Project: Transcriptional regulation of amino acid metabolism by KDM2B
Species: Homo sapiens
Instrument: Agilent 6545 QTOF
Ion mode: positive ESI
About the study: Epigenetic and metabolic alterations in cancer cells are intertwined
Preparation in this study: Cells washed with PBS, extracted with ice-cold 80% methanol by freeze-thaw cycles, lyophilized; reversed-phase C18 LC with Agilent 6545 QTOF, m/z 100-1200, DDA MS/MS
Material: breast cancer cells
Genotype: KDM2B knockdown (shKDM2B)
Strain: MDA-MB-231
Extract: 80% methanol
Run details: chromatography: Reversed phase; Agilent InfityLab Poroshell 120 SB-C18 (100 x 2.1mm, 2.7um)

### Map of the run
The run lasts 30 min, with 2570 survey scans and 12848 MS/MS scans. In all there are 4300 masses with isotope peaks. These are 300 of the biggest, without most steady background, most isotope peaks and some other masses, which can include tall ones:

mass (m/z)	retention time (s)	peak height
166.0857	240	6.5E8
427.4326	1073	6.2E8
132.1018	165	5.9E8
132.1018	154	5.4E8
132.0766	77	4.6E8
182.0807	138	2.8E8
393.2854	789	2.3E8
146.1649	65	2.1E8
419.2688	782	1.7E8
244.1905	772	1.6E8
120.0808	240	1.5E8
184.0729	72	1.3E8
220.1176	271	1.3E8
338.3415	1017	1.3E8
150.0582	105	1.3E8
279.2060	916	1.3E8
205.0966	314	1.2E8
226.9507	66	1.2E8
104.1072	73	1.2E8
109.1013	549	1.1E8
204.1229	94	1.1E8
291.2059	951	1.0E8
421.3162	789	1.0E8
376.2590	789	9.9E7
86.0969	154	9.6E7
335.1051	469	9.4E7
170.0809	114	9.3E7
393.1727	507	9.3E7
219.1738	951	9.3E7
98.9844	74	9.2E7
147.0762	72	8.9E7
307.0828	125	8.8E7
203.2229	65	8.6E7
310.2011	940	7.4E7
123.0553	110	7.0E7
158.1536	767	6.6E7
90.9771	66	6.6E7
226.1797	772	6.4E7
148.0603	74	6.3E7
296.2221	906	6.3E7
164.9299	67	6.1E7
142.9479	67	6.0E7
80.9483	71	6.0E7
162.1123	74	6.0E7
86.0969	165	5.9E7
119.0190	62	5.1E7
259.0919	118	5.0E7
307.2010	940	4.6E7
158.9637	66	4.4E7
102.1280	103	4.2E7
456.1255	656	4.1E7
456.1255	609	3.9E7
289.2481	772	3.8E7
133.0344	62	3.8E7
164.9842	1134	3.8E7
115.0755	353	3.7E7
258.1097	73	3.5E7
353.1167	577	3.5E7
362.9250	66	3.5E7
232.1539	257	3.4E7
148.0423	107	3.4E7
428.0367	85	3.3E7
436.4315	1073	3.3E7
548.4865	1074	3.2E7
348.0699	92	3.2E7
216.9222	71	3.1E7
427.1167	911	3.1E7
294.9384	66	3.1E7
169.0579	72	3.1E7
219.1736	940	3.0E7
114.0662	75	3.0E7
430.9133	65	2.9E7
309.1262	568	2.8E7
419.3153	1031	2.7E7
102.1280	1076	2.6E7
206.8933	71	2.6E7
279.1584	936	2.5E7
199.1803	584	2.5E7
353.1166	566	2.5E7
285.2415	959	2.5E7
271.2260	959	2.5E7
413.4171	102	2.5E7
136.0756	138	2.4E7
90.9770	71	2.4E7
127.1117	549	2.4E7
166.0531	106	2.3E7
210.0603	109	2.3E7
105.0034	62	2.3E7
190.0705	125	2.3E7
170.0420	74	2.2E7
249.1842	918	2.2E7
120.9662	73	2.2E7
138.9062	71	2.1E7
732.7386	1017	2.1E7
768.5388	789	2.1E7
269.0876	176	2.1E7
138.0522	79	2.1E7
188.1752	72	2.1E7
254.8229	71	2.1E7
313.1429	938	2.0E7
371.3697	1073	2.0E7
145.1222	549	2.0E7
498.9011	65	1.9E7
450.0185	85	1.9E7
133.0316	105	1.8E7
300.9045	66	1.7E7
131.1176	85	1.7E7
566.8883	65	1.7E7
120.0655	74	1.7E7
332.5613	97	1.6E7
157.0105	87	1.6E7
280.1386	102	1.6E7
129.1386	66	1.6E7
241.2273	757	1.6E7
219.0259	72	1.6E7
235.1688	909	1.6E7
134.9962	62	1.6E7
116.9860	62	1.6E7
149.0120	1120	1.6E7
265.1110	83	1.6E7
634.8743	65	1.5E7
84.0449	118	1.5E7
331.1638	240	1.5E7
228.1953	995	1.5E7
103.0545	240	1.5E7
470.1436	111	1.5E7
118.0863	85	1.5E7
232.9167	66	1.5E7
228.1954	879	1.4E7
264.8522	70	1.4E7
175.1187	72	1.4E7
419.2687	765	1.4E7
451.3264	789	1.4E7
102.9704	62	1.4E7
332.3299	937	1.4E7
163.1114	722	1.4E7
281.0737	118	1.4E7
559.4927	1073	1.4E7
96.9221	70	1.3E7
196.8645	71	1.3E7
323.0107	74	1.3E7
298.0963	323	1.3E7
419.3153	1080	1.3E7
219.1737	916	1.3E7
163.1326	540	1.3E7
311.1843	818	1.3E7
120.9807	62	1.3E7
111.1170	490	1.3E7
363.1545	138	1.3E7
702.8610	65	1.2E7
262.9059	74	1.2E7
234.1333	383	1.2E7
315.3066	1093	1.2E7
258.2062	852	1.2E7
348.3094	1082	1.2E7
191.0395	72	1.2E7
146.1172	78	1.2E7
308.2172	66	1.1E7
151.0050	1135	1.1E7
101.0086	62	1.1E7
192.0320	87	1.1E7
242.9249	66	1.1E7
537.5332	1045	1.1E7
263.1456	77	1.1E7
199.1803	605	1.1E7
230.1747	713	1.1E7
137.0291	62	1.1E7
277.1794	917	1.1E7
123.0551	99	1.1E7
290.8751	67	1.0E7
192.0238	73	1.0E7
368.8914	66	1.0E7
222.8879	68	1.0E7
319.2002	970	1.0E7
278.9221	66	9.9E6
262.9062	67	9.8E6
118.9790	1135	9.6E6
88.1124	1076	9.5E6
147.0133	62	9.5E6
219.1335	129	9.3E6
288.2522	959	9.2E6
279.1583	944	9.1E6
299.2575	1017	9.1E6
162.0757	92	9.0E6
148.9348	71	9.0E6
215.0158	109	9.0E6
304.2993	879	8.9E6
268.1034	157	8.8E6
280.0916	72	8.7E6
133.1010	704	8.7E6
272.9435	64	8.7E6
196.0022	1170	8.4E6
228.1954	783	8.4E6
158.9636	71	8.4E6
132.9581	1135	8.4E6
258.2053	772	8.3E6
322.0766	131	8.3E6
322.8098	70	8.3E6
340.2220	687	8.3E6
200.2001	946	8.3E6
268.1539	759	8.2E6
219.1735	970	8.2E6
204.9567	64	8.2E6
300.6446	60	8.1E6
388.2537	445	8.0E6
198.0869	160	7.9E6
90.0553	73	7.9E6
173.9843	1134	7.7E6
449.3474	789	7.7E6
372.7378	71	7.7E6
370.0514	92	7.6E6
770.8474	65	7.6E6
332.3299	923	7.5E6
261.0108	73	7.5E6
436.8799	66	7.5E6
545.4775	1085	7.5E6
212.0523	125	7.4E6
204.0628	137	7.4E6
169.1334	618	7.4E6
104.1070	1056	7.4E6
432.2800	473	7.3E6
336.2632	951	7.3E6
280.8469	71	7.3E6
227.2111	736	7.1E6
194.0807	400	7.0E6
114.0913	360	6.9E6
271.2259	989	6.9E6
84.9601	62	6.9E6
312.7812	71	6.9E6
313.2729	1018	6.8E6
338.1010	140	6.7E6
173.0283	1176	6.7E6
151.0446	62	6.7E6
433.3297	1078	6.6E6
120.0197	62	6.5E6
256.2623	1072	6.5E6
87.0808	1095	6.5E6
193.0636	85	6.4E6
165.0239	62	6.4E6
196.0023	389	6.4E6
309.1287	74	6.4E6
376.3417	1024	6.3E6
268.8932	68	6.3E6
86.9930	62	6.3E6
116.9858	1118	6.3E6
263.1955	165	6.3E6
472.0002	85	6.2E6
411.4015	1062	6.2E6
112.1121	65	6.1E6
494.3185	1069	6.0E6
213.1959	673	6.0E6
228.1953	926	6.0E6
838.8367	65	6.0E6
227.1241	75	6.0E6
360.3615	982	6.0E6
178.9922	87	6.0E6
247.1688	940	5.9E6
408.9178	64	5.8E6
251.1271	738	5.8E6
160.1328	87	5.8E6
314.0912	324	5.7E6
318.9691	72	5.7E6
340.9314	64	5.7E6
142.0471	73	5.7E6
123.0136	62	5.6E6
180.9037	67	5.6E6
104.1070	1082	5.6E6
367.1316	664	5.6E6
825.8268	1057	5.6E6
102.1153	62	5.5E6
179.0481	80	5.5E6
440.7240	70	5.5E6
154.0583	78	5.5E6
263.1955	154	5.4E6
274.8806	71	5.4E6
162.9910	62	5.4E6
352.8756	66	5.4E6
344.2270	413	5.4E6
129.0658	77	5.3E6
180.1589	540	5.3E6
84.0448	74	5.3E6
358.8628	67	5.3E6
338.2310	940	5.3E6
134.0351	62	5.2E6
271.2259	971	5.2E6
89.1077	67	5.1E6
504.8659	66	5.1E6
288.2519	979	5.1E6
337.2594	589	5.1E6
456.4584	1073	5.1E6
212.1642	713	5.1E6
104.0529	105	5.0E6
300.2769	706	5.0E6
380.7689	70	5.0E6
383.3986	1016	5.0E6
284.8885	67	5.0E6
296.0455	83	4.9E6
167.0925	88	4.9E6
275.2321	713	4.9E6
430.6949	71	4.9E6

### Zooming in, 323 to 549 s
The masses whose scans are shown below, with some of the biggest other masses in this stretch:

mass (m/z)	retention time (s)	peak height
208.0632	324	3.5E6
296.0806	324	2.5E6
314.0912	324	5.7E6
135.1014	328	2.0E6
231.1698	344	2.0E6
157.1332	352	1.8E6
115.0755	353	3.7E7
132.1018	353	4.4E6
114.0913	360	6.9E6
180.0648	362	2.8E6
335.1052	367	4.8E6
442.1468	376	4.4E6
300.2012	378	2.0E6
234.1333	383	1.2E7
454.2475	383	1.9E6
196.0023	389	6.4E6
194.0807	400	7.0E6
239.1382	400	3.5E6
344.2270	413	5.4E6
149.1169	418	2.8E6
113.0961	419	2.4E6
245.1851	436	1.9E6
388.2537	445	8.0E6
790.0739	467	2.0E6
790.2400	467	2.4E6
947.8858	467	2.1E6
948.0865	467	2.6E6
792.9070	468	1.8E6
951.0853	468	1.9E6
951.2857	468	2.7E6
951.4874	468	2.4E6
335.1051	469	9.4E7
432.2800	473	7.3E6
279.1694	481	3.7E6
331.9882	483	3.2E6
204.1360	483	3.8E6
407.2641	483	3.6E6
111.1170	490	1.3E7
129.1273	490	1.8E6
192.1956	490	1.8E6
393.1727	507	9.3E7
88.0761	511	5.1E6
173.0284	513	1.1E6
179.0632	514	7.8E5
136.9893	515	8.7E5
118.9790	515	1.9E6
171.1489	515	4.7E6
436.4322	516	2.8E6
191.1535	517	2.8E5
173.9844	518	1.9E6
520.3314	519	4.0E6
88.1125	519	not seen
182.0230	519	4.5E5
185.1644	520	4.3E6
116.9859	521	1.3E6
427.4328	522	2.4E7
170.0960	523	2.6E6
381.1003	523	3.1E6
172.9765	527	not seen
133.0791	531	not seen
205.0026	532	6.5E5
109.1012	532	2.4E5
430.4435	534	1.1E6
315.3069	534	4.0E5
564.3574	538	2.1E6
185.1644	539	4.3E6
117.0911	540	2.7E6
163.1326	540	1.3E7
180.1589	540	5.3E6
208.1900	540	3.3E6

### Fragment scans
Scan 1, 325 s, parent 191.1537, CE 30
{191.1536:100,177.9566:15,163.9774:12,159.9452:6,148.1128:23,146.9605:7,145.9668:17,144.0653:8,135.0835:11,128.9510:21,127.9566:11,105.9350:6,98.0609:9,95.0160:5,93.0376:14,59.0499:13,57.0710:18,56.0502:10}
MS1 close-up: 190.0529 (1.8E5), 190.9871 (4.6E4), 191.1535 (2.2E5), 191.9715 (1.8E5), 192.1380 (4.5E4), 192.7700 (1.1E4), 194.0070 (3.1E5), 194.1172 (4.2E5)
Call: By mass alone: 148.1128 C10H14N+, 56.0502 C3H6N+.

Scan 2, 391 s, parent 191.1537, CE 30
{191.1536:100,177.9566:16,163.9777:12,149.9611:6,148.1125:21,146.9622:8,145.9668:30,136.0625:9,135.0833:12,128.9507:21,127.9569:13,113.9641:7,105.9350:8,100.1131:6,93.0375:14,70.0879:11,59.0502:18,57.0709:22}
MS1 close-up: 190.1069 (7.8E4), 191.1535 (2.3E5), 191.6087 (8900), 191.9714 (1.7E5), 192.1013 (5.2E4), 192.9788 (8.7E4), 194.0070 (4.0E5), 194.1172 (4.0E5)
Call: By mass alone: 148.1125 C10H14N+.

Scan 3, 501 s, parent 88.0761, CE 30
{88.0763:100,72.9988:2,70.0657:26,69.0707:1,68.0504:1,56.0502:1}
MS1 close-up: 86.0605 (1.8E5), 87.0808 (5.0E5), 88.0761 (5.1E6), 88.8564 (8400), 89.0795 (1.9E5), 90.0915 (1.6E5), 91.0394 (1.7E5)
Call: The ion is C4H10NO+. Estimated probability 0.92.
Ranked candidates: Diethanolamine, OCCNCCO as [M+H-H2O]+: 28%; 1,2-dimethylaziridin-2-ol, CN1CC1(C)O as [M+H]+: 5%; 2-(1-Aziridinyl)ethanol, OCCN1CC1 as [M+H]+: 4%; other: 63%
Fragment ions: m/z 70.0657 C4H8N+ loss of H2O; m/z 88.0763 C4H10NO+ (precursor)

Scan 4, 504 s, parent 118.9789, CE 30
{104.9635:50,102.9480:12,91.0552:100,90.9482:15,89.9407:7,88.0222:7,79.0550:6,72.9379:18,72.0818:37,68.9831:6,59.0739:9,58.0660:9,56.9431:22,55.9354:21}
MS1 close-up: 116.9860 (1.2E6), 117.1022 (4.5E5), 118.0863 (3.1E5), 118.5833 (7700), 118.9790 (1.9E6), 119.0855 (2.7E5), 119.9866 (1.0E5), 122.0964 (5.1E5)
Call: Reads as inorganic or metal-containing ion. This scan alone may not settle the call. Estimated probability 0.78.

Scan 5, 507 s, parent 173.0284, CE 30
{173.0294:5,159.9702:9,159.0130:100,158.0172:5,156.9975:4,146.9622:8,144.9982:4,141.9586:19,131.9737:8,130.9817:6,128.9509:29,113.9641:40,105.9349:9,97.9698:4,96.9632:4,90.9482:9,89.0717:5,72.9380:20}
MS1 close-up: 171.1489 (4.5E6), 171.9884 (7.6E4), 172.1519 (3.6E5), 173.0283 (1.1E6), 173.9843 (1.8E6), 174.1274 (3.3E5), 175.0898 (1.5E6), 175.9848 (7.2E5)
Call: Reads as inorganic or metal-containing ion. Estimated probability 0.80.

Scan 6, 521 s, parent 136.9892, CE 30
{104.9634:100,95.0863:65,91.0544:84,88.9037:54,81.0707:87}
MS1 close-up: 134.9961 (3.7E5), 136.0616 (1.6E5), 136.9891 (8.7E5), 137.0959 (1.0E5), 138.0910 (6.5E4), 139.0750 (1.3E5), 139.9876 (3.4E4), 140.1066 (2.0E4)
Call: Reads as iron adduct ion (FeC2H9O3+). This scan alone may not settle the call. Estimated probability 0.93.

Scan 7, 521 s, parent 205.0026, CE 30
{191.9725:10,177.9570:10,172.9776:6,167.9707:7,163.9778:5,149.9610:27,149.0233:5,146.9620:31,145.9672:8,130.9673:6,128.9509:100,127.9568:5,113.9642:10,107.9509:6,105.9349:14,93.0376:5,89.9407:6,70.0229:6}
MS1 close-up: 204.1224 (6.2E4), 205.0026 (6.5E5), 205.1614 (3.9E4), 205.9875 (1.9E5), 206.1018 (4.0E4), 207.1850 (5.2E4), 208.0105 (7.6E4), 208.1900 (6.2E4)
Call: Reads as inorganic or metal-containing ion. Estimated probability 0.80.

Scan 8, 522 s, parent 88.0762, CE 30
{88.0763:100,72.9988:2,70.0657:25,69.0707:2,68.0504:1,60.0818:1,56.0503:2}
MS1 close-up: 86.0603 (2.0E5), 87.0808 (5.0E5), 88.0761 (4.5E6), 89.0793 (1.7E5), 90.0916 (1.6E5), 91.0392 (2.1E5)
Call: The ion is C4H10NO+. Estimated probability 0.92.
Ranked candidates: Diethanolamine, OCCNCCO as [M+H-H2O]+: 28%; 1,2-dimethylaziridin-2-ol, CN1CC1(C)O as [M+H]+: 5%; 2-(1-Aziridinyl)ethanol, OCCN1CC1 as [M+H]+: 4%; other: 63%
Fragment ions: m/z 56.0503 C3H6N+ loss of CH4O; m/z 70.0657 C4H8N+ loss of H2O; m/z 88.0763 C4H10NO+ (precursor)

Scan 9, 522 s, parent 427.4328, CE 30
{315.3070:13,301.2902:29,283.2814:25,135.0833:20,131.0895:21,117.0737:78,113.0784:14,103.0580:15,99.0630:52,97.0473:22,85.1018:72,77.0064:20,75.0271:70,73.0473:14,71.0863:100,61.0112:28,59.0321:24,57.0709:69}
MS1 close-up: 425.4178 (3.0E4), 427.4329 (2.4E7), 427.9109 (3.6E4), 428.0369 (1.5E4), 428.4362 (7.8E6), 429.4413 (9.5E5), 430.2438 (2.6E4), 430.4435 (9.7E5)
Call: By mass alone: 85.1018 C6H13+, 71.0863 C5H11+.

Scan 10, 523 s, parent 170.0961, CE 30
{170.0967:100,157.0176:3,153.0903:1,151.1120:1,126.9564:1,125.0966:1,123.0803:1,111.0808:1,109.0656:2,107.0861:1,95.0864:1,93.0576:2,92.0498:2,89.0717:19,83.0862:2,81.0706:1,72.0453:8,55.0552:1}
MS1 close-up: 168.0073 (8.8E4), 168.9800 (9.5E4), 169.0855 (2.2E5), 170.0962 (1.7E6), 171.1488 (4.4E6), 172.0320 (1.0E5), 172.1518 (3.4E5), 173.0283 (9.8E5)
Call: The ion is C12H12N+.

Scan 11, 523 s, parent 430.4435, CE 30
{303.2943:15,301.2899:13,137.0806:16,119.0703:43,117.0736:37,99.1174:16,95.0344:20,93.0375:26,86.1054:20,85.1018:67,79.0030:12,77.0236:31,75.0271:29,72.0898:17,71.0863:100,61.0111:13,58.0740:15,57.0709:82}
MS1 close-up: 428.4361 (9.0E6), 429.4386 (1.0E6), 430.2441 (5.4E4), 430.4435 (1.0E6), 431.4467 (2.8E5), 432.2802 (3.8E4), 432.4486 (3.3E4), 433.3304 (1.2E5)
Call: By mass alone: 119.0703 C5H11O3+, 99.1174 C7H15+, 85.1018 C6H13+, 77.0236 C2H5O3+, 71.0863 C5H11+.

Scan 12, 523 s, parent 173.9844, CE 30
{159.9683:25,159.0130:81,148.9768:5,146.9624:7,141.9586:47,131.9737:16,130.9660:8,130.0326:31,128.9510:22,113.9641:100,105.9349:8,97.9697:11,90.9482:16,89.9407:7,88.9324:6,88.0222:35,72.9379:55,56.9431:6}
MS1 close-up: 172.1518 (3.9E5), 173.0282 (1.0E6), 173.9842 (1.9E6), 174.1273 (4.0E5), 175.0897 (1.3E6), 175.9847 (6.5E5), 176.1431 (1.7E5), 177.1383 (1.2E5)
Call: Reads as inorganic or metal-containing ion. Estimated probability 0.80.

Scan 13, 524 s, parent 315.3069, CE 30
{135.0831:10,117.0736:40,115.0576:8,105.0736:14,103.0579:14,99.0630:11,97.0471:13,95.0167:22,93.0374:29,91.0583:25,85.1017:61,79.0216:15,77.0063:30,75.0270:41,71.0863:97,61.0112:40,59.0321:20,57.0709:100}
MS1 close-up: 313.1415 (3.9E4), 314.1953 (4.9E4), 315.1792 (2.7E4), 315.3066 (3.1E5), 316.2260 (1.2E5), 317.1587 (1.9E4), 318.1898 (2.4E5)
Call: By mass alone: 85.1017 C6H13+, 71.0863 C5H11+.

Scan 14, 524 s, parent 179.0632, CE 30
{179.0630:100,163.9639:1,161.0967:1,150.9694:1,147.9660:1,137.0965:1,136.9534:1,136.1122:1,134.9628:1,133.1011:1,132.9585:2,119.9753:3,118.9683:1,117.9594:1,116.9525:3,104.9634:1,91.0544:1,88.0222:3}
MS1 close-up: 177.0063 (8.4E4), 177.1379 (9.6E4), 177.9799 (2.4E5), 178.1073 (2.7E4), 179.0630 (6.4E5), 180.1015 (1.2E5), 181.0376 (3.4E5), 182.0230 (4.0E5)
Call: Reads as inorganic or metal-containing ion. This scan alone may not settle the call. Estimated probability 0.78.

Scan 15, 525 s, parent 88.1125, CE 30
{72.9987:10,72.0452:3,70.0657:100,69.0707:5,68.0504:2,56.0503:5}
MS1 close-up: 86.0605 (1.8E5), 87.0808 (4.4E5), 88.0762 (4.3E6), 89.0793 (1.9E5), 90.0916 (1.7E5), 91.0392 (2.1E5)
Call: Not annotated.

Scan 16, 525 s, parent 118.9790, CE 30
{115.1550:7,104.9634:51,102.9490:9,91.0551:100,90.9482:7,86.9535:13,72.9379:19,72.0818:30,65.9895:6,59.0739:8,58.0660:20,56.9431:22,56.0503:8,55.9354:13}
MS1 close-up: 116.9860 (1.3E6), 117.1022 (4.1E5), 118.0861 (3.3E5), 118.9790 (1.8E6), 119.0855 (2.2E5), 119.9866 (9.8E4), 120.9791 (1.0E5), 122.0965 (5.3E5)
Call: Reads as inorganic or metal-containing ion. This scan alone may not settle the call. Estimated probability 0.78.

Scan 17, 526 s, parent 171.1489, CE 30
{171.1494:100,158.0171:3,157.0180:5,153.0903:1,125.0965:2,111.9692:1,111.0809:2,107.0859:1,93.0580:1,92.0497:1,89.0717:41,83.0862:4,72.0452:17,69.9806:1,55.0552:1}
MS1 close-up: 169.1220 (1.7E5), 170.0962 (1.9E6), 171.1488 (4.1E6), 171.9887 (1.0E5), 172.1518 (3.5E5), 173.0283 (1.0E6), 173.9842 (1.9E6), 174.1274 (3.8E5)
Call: Tentatively 3-Cyclohexyl-1,1-dimethylurea, CN(C)C(=O)NC1CCCCC1 (C9H18N2O, [M+H]+). Estimated probability 0.64.
Ranked candidates for C9H18N2O [M+H]+: 3-Cyclohexyl-1,1-dimethylurea, CN(C)C(=O)NC1CCCCC1: 64%; other: 36%
Fragment ions: m/z 72.0452 C3H6NO+ loss of C6H13N; m/z 83.0862 C6H11+ loss of C3H8N2O; m/z 89.0717 C3H9N2O+ loss of C6H10; m/z 111.0809 C7H11O+ loss of C2H8N2; m/z 171.1494 C9H19N2O+ (precursor)

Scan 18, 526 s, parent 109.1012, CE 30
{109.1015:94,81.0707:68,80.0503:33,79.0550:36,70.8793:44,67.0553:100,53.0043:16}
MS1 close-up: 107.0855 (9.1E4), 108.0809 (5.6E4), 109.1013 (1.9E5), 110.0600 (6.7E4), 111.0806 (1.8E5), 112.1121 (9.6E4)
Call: C8H13+; most likely C8H14O as [M+H-H2O]+. No structure assigned. This scan alone may not settle the call. Estimated probability 0.76.
Fragment ions: m/z 67.0553 C5H7+ loss of C3H6; m/z 79.0550 C6H7+ loss of C2H6; m/z 81.0707 C6H9+ loss of C2H4; m/z 109.1015 C8H13+ (precursor)

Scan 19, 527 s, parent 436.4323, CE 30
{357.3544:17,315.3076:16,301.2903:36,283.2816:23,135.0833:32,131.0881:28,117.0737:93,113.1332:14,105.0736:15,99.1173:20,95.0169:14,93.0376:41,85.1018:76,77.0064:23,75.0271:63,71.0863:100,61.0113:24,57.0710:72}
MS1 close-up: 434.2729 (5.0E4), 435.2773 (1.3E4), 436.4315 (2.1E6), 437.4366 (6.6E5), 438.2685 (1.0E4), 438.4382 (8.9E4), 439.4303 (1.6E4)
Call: By mass alone: 113.1332 C8H17+, 99.1173 C7H15+, 85.1018 C6H13+, 71.0863 C5H11+.

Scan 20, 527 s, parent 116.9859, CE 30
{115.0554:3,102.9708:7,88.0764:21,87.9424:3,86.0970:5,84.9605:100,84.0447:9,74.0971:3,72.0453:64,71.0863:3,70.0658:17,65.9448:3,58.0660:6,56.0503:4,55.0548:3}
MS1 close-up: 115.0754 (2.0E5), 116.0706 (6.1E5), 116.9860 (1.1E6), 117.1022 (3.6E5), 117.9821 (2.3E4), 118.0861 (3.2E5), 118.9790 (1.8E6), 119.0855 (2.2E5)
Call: Precursor loses CH4O to 84.9605.

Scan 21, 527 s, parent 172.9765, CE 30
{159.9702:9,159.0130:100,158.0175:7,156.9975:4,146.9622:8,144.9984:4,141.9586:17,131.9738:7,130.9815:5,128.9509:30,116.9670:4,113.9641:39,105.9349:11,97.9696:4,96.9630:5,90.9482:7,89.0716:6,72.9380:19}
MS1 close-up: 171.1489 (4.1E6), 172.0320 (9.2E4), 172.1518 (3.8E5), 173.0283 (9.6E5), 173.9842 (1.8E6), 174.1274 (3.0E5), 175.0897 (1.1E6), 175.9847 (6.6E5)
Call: Reads as inorganic or metal-containing ion. Estimated probability 0.80.

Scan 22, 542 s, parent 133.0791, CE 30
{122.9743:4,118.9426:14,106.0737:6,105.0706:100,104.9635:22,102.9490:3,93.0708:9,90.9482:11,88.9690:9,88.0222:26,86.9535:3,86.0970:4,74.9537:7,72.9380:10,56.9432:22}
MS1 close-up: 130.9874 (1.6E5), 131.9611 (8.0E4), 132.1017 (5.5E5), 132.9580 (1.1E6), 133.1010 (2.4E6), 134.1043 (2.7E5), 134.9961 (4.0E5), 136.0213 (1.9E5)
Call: Ion formula probably C5H13N2S+. Some main peaks are unassigned, so the spectrum may be mixed.

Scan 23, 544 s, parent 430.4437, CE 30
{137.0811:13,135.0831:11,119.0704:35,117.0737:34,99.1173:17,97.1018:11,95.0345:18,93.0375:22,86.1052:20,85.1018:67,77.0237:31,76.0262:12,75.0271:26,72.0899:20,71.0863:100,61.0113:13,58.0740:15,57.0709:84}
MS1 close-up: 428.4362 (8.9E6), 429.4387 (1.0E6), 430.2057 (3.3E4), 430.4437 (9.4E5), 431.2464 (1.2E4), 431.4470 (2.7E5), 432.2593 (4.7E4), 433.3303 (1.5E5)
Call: By mass alone: 119.0704 C5H11O3+, 99.1173 C7H15+, 97.1018 C7H13+, 85.1018 C6H13+, 77.0237 C2H5O3+, 71.0863 C5H11+.

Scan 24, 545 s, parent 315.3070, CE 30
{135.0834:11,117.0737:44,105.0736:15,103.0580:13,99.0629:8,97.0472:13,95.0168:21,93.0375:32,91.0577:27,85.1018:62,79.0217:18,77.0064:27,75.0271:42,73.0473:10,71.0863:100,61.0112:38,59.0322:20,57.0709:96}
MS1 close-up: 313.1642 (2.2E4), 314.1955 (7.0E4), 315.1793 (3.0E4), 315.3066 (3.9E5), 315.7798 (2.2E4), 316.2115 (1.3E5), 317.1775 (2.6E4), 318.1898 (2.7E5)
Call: By mass alone: 85.1018 C6H13+, 71.0863 C5H11+.

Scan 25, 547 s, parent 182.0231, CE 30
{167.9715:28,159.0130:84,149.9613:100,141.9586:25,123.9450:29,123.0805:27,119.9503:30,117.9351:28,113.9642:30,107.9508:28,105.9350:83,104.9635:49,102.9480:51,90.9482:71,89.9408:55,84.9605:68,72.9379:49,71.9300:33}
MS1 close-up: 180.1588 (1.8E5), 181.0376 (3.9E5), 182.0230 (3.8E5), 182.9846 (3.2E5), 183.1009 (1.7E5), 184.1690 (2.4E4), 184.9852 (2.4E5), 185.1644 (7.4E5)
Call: Reads as inorganic or metal-containing ion. Estimated probability 0.80.

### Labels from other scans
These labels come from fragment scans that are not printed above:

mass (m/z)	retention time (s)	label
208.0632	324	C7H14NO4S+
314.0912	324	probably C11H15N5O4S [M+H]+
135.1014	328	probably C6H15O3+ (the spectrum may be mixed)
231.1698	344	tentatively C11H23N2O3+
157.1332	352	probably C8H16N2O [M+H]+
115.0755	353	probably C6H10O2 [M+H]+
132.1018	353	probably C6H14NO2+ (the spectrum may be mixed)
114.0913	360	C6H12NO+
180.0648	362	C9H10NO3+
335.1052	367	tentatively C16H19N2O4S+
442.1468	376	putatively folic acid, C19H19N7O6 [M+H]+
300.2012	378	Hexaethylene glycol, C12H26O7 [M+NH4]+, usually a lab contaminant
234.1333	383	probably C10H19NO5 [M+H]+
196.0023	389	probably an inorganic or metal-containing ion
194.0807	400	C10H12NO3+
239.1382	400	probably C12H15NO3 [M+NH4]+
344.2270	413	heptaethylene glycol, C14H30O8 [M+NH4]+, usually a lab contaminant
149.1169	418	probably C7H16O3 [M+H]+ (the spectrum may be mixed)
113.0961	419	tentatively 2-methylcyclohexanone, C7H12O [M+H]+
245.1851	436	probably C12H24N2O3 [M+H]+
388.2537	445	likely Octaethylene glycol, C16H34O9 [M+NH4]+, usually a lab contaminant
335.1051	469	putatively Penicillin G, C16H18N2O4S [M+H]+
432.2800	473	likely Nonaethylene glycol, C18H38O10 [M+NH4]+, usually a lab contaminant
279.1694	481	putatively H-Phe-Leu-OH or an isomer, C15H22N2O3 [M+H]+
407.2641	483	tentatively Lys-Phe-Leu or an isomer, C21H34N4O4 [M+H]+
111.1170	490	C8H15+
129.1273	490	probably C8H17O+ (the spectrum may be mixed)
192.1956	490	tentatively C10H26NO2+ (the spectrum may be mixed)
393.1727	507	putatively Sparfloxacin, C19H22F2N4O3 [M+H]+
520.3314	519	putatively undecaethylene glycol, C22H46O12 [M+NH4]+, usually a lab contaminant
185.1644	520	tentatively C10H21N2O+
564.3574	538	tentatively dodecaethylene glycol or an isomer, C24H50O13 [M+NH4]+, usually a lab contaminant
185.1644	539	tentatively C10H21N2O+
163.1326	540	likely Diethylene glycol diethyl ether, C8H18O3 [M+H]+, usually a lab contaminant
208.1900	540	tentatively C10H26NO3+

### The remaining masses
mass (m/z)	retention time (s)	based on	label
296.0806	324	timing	probably [M+H-H2O]+ of the molecule that gives 314.0912 (C11H15N5O4S)
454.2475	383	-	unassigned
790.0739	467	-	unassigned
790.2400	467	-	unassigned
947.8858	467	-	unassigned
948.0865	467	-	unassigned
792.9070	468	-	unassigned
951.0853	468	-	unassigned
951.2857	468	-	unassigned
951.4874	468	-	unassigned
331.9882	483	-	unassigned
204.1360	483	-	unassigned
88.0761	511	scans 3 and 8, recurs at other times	C4H10NO+ (perhaps background, or a peak's tail)
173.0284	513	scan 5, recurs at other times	probably an inorganic or metal-containing ion (perhaps background, or a peak's tail)
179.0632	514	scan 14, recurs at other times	probably an inorganic or metal-containing ion (perhaps background, or a peak's tail)
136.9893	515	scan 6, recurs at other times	probably an iron adduct ion (perhaps background, or a peak's tail)
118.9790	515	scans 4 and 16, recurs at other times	probably an inorganic or metal-containing ion (perhaps background, or a peak's tail)
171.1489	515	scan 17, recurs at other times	tentatively 3-Cyclohexyl-1,1-dimethylurea, C9H18N2O [M+H]+ (perhaps background, or a peak's tail)
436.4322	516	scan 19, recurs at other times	unassigned (perhaps background, or a peak's tail)
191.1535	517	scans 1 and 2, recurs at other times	unassigned (perhaps background, or a peak's tail)
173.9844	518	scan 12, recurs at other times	probably an inorganic or metal-containing ion (perhaps background, or a peak's tail)
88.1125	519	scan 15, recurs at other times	unassigned (perhaps background, or a peak's tail)
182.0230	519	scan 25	probably an inorganic or metal-containing ion
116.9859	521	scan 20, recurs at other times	unassigned (perhaps background, or a peak's tail)
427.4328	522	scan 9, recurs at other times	unassigned (perhaps background, or a peak's tail)
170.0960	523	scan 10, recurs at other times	probably C12H12N+ (perhaps background, or a peak's tail)
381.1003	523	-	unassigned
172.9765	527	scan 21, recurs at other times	probably an inorganic or metal-containing ion (not in the survey scan, so doubtful) (perhaps background, or a peak's tail)
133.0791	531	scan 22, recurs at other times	tentatively C5H13N2S+ (the spectrum may be mixed) (not in the survey scan, so doubtful) (perhaps background, or a peak's tail)
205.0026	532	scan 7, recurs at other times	probably an inorganic or metal-containing ion (perhaps background, or a peak's tail)
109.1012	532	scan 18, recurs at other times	probably C8H14O [M+H-H2O]+ (perhaps background, or a peak's tail)
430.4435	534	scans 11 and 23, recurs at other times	unassigned (perhaps background, or a peak's tail)
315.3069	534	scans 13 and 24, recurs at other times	unassigned (perhaps background, or a peak's tail)
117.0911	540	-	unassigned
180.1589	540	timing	probably [M+NH4]+ of the molecule that gives 163.1326 (likely Diethylene glycol diethyl ether), usually a lab contaminant

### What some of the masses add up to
- At 324 s, 2 masses probably come from one molecule, C11H15N5O4S: 314.0912 [M+H]+ and 296.0806 [M+H-H2O]+.
- At 540 s, 2 masses probably come from one molecule, likely Diethylene glycol diethyl ether (C8H18O3), usually a lab contaminant: 163.1326 [M+H]+ and 180.1589 [M+NH4]+.